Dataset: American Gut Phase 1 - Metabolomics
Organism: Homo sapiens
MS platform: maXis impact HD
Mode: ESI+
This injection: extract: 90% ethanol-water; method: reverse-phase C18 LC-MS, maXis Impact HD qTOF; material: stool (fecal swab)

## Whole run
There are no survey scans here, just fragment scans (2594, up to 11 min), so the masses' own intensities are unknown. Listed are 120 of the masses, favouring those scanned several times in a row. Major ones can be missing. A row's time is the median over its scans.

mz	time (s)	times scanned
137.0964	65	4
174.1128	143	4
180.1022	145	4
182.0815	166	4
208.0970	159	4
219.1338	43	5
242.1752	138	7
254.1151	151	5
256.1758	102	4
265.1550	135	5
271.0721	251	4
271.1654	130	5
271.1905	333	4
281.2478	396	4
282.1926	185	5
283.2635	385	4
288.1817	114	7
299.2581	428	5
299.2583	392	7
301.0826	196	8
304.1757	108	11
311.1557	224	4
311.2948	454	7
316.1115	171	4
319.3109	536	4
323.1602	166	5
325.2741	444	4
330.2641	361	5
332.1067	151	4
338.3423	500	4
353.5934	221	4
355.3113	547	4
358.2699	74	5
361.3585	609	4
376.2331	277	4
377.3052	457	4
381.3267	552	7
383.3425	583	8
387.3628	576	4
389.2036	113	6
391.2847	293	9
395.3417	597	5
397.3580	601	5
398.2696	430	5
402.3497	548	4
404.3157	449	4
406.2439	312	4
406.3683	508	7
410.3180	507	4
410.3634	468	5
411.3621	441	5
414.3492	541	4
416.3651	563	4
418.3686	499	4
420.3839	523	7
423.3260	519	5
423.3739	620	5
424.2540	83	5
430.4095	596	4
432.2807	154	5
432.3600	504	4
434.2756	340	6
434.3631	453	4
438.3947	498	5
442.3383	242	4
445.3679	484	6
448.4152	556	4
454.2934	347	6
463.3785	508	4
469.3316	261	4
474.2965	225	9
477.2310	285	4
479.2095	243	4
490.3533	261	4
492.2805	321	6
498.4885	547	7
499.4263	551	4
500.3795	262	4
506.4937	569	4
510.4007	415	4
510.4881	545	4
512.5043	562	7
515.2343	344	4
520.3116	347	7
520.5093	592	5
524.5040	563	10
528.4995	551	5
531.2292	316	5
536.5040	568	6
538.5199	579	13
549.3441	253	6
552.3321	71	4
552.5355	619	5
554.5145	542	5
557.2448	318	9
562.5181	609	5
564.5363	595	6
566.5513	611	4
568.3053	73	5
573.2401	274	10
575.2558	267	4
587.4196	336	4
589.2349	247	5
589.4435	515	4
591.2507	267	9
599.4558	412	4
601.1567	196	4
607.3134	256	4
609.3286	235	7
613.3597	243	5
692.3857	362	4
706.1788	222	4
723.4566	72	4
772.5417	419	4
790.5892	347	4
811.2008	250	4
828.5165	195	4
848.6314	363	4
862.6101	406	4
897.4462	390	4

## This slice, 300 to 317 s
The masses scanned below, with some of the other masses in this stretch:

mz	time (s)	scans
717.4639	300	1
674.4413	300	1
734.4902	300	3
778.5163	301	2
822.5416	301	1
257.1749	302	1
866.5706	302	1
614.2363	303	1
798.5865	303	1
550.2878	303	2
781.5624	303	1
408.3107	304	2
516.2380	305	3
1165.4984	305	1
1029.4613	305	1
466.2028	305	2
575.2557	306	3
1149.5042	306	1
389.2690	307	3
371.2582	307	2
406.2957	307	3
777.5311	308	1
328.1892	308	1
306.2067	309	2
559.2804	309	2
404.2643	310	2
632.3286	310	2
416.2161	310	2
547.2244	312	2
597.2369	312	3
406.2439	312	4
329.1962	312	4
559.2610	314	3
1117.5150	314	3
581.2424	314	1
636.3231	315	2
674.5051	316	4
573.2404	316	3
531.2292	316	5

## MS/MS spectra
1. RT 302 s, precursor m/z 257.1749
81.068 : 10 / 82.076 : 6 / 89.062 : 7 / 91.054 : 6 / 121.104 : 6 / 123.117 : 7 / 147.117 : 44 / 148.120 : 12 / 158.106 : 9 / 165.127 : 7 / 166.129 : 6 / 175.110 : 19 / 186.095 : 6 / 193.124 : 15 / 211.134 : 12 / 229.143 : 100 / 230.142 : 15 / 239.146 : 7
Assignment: Best ion formula, uncertain: C14H25O4+.

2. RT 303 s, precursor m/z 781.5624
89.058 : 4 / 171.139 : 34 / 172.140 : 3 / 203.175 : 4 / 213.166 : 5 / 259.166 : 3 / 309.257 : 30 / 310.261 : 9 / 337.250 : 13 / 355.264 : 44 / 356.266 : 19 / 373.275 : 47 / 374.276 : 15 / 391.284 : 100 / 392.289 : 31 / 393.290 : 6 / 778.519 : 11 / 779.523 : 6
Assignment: Composition C48H77O8+; not identified further. A better scan would help confirm this. Confidence 0.96.
Peaks:
- m/z 309.257 C23H33+
- m/z 355.264 C24H35O2+
- m/z 373.275 C24H37O3+
- m/z 391.284 C24H39O4+

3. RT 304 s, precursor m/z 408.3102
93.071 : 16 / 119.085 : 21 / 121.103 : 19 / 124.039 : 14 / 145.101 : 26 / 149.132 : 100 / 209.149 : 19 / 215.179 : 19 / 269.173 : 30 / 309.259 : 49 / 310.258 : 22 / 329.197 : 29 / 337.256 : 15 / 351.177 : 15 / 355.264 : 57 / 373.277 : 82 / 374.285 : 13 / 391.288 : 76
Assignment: C24H42NO4+; most likely C24H38O4 as [M+NH4]+. No structure assigned.

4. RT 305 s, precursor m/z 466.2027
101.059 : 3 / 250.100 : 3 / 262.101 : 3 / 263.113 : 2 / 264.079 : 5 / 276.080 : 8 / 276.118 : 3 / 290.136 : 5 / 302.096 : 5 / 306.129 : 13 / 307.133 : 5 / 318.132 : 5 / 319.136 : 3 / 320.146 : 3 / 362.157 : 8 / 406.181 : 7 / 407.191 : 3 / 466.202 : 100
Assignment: C27H29FNO5+; most likely C27H28FNO5 as [M+H]+. No structure assigned. Confidence 0.89.
Peaks:
- m/z 101.059 C5H9O2+
- m/z 250.100 C14H15FO3+•
- m/z 262.101 C15H15FO3+•
- m/z 276.080 C15H13FO4+•
- m/z 276.118 C19H15FN+
- m/z 306.129 C20H17FNO+
- m/z 320.146 C21H19FNO+
- m/z 406.181 C25H25FNO3+ (loss of C2H4O2)
- m/z 407.191 C25H26FNO3+•
- m/z 466.202 C27H29FNO5+ precursor
Structure candidates, most likely first:
- CC(C)c1c(C(=O)O)c(-c2ccccc2)c(-c2ccc(F)cc2)n1CCC1CC(O)CC(=O)O1 as [M+H]+ (8%)
- CC(C)n1c(CCC2CC(O)CC(=O)O2)c(-c2ccc(F)cc2)c(-c2ccccc2)c1C(=O)O as [M+H]+ (7%)
- CC(C)c1c2c(c(-c3ccc(F)cc3)n1CCC(O)CC(O)CC(=O)O)-c1ccccc1C2=O as [M+H]+ (in silico) (7%)
- CC(C)c1c(C(=O)O)c(-c2ccccc2)c(-c2ccc(F)cc2)n1CCC(O)CC(O)CC(=O)O as [M+H-H2O]+ (4%)
- not listed (74%)

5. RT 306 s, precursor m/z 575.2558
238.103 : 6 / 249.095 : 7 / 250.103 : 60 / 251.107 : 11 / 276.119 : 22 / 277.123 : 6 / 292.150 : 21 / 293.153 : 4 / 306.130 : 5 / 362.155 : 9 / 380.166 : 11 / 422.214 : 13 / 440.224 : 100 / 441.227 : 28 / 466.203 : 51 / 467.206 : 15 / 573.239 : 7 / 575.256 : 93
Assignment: Composition C33H36FN2O6+; not identified further. Confidence 1.00.
Peaks:
- m/z 238.103 C16H13FN+
- m/z 250.103 C17H13FN+
- m/z 276.119 C19H15FN+
- m/z 292.150 C20H19FN+
- m/z 306.130 C20H17FNO+
- m/z 575.256 C33H36FN2O6+ precursor

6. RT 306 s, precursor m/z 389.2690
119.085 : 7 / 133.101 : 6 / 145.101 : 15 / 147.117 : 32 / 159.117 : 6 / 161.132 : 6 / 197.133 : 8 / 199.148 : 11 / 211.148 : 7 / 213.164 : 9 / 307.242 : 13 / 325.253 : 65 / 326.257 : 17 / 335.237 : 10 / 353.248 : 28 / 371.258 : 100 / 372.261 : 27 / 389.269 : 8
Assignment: Composition C24H37O4+; not identified further. Confidence 1.00.
Peaks:
- m/z 119.085 C9H11+
- m/z 133.101 C10H13+
- m/z 145.101 C11H13+
- m/z 147.117 C11H15+
- m/z 159.117 C12H15+
- m/z 161.132 C12H17+
- m/z 197.133 C15H17+
- m/z 199.148 C15H19+
- m/z 211.148 C16H19+
- m/z 213.164 C16H21+
- m/z 307.242 C23H31+
- m/z 325.253 C23H33O+ (loss of CH2O2 + H2O)
- m/z 335.237 C24H31O+ (loss of 3 H2O)
- m/z 353.248 C24H33O2+ (loss of 2 H2O)
- m/z 371.258 C24H35O3+ (loss of H2O)
- m/z 389.269 C24H37O4+ precursor

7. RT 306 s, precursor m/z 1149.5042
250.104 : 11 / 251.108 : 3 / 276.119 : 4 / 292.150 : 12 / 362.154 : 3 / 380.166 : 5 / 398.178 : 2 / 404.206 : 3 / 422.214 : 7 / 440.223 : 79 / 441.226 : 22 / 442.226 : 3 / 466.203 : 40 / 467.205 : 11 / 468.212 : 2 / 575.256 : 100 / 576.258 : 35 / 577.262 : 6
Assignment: Best ion formula, uncertain: C66H71F2N4O12+.

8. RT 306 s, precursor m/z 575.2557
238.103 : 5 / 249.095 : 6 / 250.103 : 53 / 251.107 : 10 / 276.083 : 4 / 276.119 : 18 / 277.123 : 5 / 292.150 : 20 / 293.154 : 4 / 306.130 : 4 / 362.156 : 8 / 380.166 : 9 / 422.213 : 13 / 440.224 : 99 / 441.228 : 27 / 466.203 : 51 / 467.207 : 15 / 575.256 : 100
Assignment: Composition C33H36FN2O6+; not identified further. Confidence 1.00.
Peaks:
- m/z 238.103 C16H13FN+
- m/z 250.103 C17H13FN+
- m/z 276.119 C19H15FN+
- m/z 292.150 C20H19FN+
- m/z 306.130 C20H17FNO+
- m/z 362.156 C23H21FNO2+
- m/z 575.256 C33H36FN2O6+ precursor

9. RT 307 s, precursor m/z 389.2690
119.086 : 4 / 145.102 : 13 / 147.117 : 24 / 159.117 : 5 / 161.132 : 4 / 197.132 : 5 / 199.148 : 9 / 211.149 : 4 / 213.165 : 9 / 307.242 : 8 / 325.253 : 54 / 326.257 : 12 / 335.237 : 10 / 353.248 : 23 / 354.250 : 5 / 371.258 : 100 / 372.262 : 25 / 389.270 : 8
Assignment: Composition C24H37O4+; not identified further. Confidence 1.00. Class: Steroids and steroid derivatives.
Peaks:
- m/z 119.086 C9H11+
- m/z 145.102 C11H13+
- m/z 147.117 C11H15+
- m/z 159.117 C12H15+
- m/z 161.132 C12H17+
- m/z 197.132 C15H17+
- m/z 199.148 C15H19+
- m/z 211.149 C16H19+
- m/z 213.165 C16H21+
- m/z 307.242 C23H31+
- m/z 325.253 C23H33O+ (loss of CH2O2 + H2O)
- m/z 335.237 C24H31O+ (loss of 3 H2O)
- m/z 353.248 C24H33O2+ (loss of 2 H2O)
- m/z 371.258 C24H35O3+ (loss of H2O)
- m/z 389.270 C24H37O4+ precursor

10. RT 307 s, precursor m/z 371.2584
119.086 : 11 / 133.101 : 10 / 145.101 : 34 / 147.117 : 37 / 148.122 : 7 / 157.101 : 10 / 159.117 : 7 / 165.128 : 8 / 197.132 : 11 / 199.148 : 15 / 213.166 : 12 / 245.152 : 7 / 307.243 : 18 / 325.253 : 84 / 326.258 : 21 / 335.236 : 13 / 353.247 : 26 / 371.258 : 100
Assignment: Composition C24H35O3+; not identified further. May be an in-source fragment. Confidence 1.00.
Peaks:
- m/z 119.086 C9H11+
- m/z 133.101 C10H13+
- m/z 145.101 C11H13+
- m/z 147.117 C11H15+
- m/z 157.101 C12H13+
- m/z 159.117 C12H15+
- m/z 165.128 C11H17O+
- m/z 197.132 C15H17+
- m/z 199.148 C15H19+
- m/z 307.243 C23H31+ (loss of CH2O2 + H2O)
- m/z 325.253 C23H33O+ (loss of CH2O2)
- m/z 335.236 C24H31O+ (loss of 2 H2O)
- m/z 353.247 C24H33O2+ (loss of H2O)
- m/z 371.258 C24H35O3+ precursor

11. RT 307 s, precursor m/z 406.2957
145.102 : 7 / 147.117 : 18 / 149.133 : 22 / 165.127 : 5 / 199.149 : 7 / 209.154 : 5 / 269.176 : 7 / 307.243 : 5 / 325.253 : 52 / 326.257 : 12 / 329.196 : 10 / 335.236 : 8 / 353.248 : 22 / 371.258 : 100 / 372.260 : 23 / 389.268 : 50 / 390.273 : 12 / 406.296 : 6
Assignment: Composition C24H40NO4+; not identified further. Confidence 1.00.
Peaks:
- m/z 145.102 C11H13+
- m/z 147.117 C11H15+
- m/z 149.133 C11H17+
- m/z 165.127 C11H17O+
- m/z 199.149 C15H19+
- m/z 209.154 C13H21O2+
- m/z 269.176 C15H25O4+
- m/z 307.243 C23H31+
- m/z 325.253 C23H33O+
- m/z 335.236 C24H31O+
- m/z 353.248 C24H33O2+ (loss of 2 H2O + NH3)
- m/z 371.258 C24H35O3+ (loss of H2O + NH3)
- m/z 389.268 C24H37O4+ (loss of NH3)
- m/z 406.296 C24H40NO4+ precursor

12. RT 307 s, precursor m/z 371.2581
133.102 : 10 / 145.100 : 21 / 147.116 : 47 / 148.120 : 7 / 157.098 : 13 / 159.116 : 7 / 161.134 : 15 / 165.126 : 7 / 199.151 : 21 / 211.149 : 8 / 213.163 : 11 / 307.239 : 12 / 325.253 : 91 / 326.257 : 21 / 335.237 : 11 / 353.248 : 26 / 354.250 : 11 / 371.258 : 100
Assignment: Composition C24H35O3+; not identified further. A better scan would help confirm this. Confidence 0.98.
Peaks:
- m/z 133.102 C10H13+
- m/z 147.116 C11H15+
- m/z 211.149 C16H19+
- m/z 325.253 C23H33O+ (loss of CH2O2)
- m/z 335.237 C24H31O+ (loss of 2 H2O)
- m/z 353.248 C24H33O2+ (loss of H2O)
- m/z 371.258 C24H35O3+ precursor

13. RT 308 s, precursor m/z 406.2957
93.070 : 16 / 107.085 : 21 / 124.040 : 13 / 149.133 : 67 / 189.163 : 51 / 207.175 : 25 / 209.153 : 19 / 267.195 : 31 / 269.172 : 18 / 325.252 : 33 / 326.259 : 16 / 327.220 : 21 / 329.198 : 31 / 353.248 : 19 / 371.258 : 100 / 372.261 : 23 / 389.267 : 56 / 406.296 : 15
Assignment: Composition C24H40NO4+; not identified further. Confidence 0.98. Class: Steroids and steroid derivatives.
Peaks:
- m/z 93.070 C7H9+
- m/z 107.085 C8H11+
- m/z 149.133 C11H17+
- m/z 207.175 C14H23O+
- m/z 209.153 C13H21O2+
- m/z 267.195 C16H27O3+
- m/z 325.252 C23H33O+
- m/z 327.220 C21H29NO2+•
- m/z 353.248 C24H33O2+ (loss of 2 H2O + NH3)
- m/z 371.258 C24H35O3+ (loss of H2O + NH3)
- m/z 406.296 C24H40NO4+ precursor

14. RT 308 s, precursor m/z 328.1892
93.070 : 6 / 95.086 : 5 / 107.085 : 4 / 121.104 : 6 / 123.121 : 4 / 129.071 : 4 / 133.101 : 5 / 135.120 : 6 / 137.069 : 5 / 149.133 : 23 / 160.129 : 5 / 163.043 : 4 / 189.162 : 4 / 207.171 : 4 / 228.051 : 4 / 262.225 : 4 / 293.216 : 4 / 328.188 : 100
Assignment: Composition C18H27NNaO3+; not identified further. Another ion of the same compound would help confirm this.

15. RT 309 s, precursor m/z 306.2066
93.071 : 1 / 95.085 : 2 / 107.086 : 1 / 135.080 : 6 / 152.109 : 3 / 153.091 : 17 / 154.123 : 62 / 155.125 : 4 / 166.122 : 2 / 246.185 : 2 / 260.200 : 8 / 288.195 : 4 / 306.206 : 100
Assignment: C18H28NO3+; most likely C18H27NO3 as [M+H]+. No structure assigned. Confidence 0.95.
Peaks:
- m/z 135.080 C9H11O+
- m/z 153.091 C9H13O2+
- m/z 154.123 C9H16NO+
- m/z 288.195 C18H26NO2+ (loss of H2O)
- m/z 306.206 C18H28NO3+ precursor

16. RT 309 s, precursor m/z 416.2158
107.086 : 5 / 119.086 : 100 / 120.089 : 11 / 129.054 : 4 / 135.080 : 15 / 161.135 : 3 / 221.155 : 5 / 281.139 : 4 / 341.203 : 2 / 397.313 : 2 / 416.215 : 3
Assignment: Low-mass fragments fit 135.080 C9H11O+, 119.086 C9H11+. No formula scored well. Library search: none.

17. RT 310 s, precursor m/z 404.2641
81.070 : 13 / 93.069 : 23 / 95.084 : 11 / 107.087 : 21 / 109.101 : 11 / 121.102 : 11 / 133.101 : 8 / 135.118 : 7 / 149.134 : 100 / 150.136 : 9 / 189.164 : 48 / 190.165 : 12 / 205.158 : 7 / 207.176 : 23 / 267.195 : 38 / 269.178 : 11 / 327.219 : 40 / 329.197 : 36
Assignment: C20H38NO7+; most likely C20H34O7 as [M+NH4]+. No structure assigned. A better scan would help confirm this. Confidence 0.73.
Peaks:
- m/z 81.070 C6H9+
- m/z 93.069 C7H9+
- m/z 107.087 C8H11+
- m/z 109.101 C8H13+
- m/z 121.102 C9H13+
- m/z 133.101 C10H13+
- m/z 149.134 C11H17+
- m/z 189.164 C14H21+
- m/z 269.178 C18H23NO+•
- m/z 329.197 C17H29O6+ (loss of C3H9NO)

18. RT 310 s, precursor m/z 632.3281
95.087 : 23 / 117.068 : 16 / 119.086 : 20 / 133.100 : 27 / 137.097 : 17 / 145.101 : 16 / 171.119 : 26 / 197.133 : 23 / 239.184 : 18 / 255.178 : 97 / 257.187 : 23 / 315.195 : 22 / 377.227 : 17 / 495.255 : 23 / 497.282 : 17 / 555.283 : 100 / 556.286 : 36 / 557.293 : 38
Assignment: Best ion formula, uncertain: C30H50NO13+. Another ion of the same compound would help confirm this.

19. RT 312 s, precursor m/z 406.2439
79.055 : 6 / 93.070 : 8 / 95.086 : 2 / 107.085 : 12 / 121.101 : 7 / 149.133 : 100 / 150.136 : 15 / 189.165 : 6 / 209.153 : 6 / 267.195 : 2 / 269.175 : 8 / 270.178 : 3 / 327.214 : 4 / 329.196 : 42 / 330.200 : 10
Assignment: C19H36NO8+; most likely C19H32O8 as [M+NH4]+. No structure assigned. Confidence 0.99.
Peaks:
- m/z 79.055 C6H7+
- m/z 93.070 C7H9+
- m/z 107.085 C8H11+
- m/z 121.101 C9H13+
- m/z 149.133 C11H17+
- m/z 209.153 C13H21O2+
- m/z 269.175 C15H25O4+
- m/z 329.196 C17H29O6+ (loss of C2H7NO2)

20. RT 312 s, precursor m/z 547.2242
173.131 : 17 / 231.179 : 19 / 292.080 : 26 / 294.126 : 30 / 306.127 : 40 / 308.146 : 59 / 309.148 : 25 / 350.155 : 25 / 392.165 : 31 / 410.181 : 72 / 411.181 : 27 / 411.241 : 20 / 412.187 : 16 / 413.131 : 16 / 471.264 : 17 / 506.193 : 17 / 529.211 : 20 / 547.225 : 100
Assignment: Formula C24H28F2N8O5 ([M+H]+), rings plus double bonds: 14. No structure assigned.
Peaks:
- m/z 411.241 C21H28FN8+
- m/z 529.211 C24H27F2N8O4+ (loss of H2O)
- m/z 547.225 C24H29F2N8O5+ precursor

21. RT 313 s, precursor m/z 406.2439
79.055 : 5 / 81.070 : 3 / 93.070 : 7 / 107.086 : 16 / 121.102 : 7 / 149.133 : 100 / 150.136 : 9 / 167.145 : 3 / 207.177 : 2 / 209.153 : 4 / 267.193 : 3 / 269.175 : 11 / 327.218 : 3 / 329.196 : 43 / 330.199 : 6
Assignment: C19H36NO8+; most likely C19H32O8 as [M+NH4]+. No structure assigned. Confidence 0.99.
Peaks:
- m/z 79.055 C6H7+
- m/z 93.070 C7H9+
- m/z 107.086 C8H11+
- m/z 121.102 C9H13+
- m/z 149.133 C11H17+
- m/z 269.175 C15H25O4+
- m/z 329.196 C17H29O6+ (loss of C2H7NO2)

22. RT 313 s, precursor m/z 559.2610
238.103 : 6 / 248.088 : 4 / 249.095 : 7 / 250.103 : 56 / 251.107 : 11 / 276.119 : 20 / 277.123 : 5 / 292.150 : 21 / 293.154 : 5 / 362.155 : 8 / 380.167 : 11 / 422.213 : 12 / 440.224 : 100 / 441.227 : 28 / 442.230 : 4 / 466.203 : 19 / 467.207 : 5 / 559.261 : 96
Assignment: Composition C33H36FN2O5+; not identified further. Confidence 1.00.
Peaks:
- m/z 238.103 C16H13FN+
- m/z 250.103 C17H13FN+
- m/z 276.119 C19H15FN+
- m/z 292.150 C20H19FN+
- m/z 380.167 C23H23FNO3+
- m/z 559.261 C33H36FN2O5+ precursor

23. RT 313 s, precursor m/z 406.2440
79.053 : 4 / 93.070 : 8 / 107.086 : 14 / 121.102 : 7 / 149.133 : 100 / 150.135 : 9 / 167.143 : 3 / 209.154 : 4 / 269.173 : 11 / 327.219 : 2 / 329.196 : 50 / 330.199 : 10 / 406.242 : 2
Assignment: C19H36NO8+; most likely C19H32O8 as [M+NH4]+. No structure assigned. Confidence 0.99. Class: Carboxylic acids and derivatives.
Peaks:
- m/z 93.070 C7H9+
- m/z 107.086 C8H11+
- m/z 121.102 C9H13+
- m/z 149.133 C11H17+
- m/z 209.154 C13H21O2+
- m/z 329.196 C17H29O6+ (loss of C2H7NO2)
- m/z 406.242 C19H36NO8+ precursor

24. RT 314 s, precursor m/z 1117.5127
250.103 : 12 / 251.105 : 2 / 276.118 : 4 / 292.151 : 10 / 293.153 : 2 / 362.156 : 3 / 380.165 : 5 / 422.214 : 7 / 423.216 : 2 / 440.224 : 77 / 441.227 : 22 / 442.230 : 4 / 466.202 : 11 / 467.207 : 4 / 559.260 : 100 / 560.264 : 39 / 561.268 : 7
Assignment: Composition C66H71F2N4O10+; not identified further. Another ion of the same compound would help confirm this. Some main peaks are unassigned, so the spectrum may be mixed.

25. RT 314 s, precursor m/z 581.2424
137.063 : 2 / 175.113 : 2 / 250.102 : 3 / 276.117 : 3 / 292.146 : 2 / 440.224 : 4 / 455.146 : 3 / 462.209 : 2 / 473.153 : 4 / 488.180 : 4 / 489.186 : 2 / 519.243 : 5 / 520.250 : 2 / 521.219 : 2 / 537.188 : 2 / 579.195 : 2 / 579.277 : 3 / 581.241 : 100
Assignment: C33H35FN2NaO5+; most likely C33H35FN2O5 as [M+Na]+. No structure assigned. Confidence 0.89.
Peaks:
- m/z 175.113 C9H16FO2+
- m/z 250.102 C17H13FN+
- m/z 440.224 C26H31FNO4+
- m/z 519.243 C32H33FN2NaO2+ (loss of CH2O3)
- m/z 521.219 C31H32NNaO5+•
- m/z 581.241 C33H35FN2NaO5+ precursor
Structure candidates for C33H35FN2O5 [M+Na]+, most likely first:
- CC(C)n1c(CCC(O)CC(O)CC(=O)O)c(-c2ccc(F)cc2)c(-c2ccccc2)c1C(=O)Nc1ccccc1 (24%)
- not listed (76%)

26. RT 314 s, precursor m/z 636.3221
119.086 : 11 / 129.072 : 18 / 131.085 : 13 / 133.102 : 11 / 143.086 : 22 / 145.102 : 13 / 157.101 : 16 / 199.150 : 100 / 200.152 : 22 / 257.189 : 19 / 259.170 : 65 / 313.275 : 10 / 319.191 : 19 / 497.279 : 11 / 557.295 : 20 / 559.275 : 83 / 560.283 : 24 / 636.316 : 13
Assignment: Best ion formula, uncertain: C29H50NO14+. Another ion of the same compound would help confirm this. Confidence 0.64.
Peaks:
- m/z 119.086 C9H11+
- m/z 133.102 C10H13+
- m/z 143.086 C11H11+
- m/z 145.102 C11H13+
- m/z 157.101 C12H13+
- m/z 257.189 C18H25O+
- m/z 259.170 C17H23O2+
- m/z 313.275 C19H37O3+
- m/z 319.191 C19H27O4+
- m/z 557.295 C28H45O11+ (loss of CH5NO3)
- m/z 559.275 C27H43O12+ (loss of C2H7NO2)
- m/z 560.283 C27H44O12+•
- m/z 636.316 C29H50NO14+ precursor

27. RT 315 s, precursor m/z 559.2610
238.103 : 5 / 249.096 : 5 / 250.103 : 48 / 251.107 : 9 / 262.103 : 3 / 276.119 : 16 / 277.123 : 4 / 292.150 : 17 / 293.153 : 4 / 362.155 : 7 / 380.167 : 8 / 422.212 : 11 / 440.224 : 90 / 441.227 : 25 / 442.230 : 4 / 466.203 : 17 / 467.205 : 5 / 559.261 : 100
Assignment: Elutes with scan 25, and the two masses fit one molecule, C33H35FN2O5, as [M+Na]+ there and [M+H]+ here. The ion is then C33H36FN2O5+.
Peaks:
- m/z 238.103 C16H13FN+
- m/z 250.103 C17H13FN+
- m/z 276.119 C19H15FN+
- m/z 292.150 C20H19FN+
- m/z 380.167 C23H23FNO3+
- m/z 559.261 C33H36FN2O5+ precursor

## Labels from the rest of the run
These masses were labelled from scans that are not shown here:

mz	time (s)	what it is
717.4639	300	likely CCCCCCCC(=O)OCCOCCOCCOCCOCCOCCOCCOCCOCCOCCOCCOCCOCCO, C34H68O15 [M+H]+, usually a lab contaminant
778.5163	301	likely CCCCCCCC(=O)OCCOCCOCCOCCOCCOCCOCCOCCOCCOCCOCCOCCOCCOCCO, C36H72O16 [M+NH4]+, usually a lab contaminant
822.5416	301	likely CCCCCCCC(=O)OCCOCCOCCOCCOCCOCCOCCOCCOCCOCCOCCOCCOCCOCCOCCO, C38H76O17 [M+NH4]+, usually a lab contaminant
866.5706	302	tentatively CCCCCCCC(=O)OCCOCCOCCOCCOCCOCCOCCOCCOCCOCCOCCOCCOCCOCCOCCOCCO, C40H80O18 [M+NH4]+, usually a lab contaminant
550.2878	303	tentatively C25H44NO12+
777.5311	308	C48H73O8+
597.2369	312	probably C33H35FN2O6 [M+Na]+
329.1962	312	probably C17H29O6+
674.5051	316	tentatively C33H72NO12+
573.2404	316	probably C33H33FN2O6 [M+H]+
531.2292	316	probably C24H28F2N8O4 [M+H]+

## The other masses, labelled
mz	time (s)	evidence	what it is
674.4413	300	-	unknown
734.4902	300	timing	probably [M+NH4]+ of the molecule that gives 717.4639 (C34H68O15), usually a lab contaminant
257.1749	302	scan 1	tentatively C14H25O4+
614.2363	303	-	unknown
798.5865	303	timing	probably [2M+NH4]+ of the molecule that gives 408.3107 (C24H38O4)
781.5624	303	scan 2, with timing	probably [2M+H]+ of the molecule that gives 408.3107 (C24H38O4)
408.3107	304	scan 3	probably C24H38O4 [M+NH4]+
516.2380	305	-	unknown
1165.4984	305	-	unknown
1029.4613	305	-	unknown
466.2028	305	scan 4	probably C27H28FNO5 [M+H]+
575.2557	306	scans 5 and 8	C33H36FN2O6+
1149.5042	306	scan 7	tentatively C66H71F2N4O12+
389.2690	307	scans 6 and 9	C24H37O4+
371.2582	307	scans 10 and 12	C24H35O3+
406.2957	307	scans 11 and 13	C24H40NO4+
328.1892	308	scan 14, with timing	probably [M+Na]+ of the molecule that gives 306.2067 (C18H27NO3)
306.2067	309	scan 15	probably C18H27NO3 [M+H]+
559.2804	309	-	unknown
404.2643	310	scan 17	probably C20H34O7 [M+NH4]+
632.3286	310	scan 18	tentatively C30H50NO13+
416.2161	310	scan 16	unknown
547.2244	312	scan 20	probably C24H28F2N8O5 [M+H]+
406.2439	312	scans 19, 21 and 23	probably C19H32O8 [M+NH4]+
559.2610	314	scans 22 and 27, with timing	probably [M+H]+ of the molecule that gives 581.2424 (C33H35FN2O5)
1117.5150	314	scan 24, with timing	probably [2M+H]+ of the molecule that gives 581.2424 (C33H35FN2O5)
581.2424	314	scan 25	probably C33H35FN2O5 [M+Na]+
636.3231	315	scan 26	tentatively C29H50NO14+

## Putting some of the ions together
- At 300 s, 2 masses probably come from one molecule, likely CCCCCCCC(=O)OCCOCCOCCOCCOCCOCCOCCOCCOCCOCCOCCOCCOCCO (C34H68O15), usually a lab contaminant: 717.4639 [M+H]+ and 734.4902 [M+NH4]+.
- At 304 s, 3 masses probably come from one molecule, C24H38O4: 408.3107 [M+NH4]+, 781.5624 [2M+H]+ and 798.5865 [2M+NH4]+.
- At 309 s, 2 masses probably come from one molecule, C18H27NO3: 306.2067 [M+H]+ and 328.1892 [M+Na]+.
- At 314 s, 3 masses probably come from one molecule, C33H35FN2O5: 581.2424 [M+Na]+, 559.2610 [M+H]+ and 1117.5150 [2M+H]+.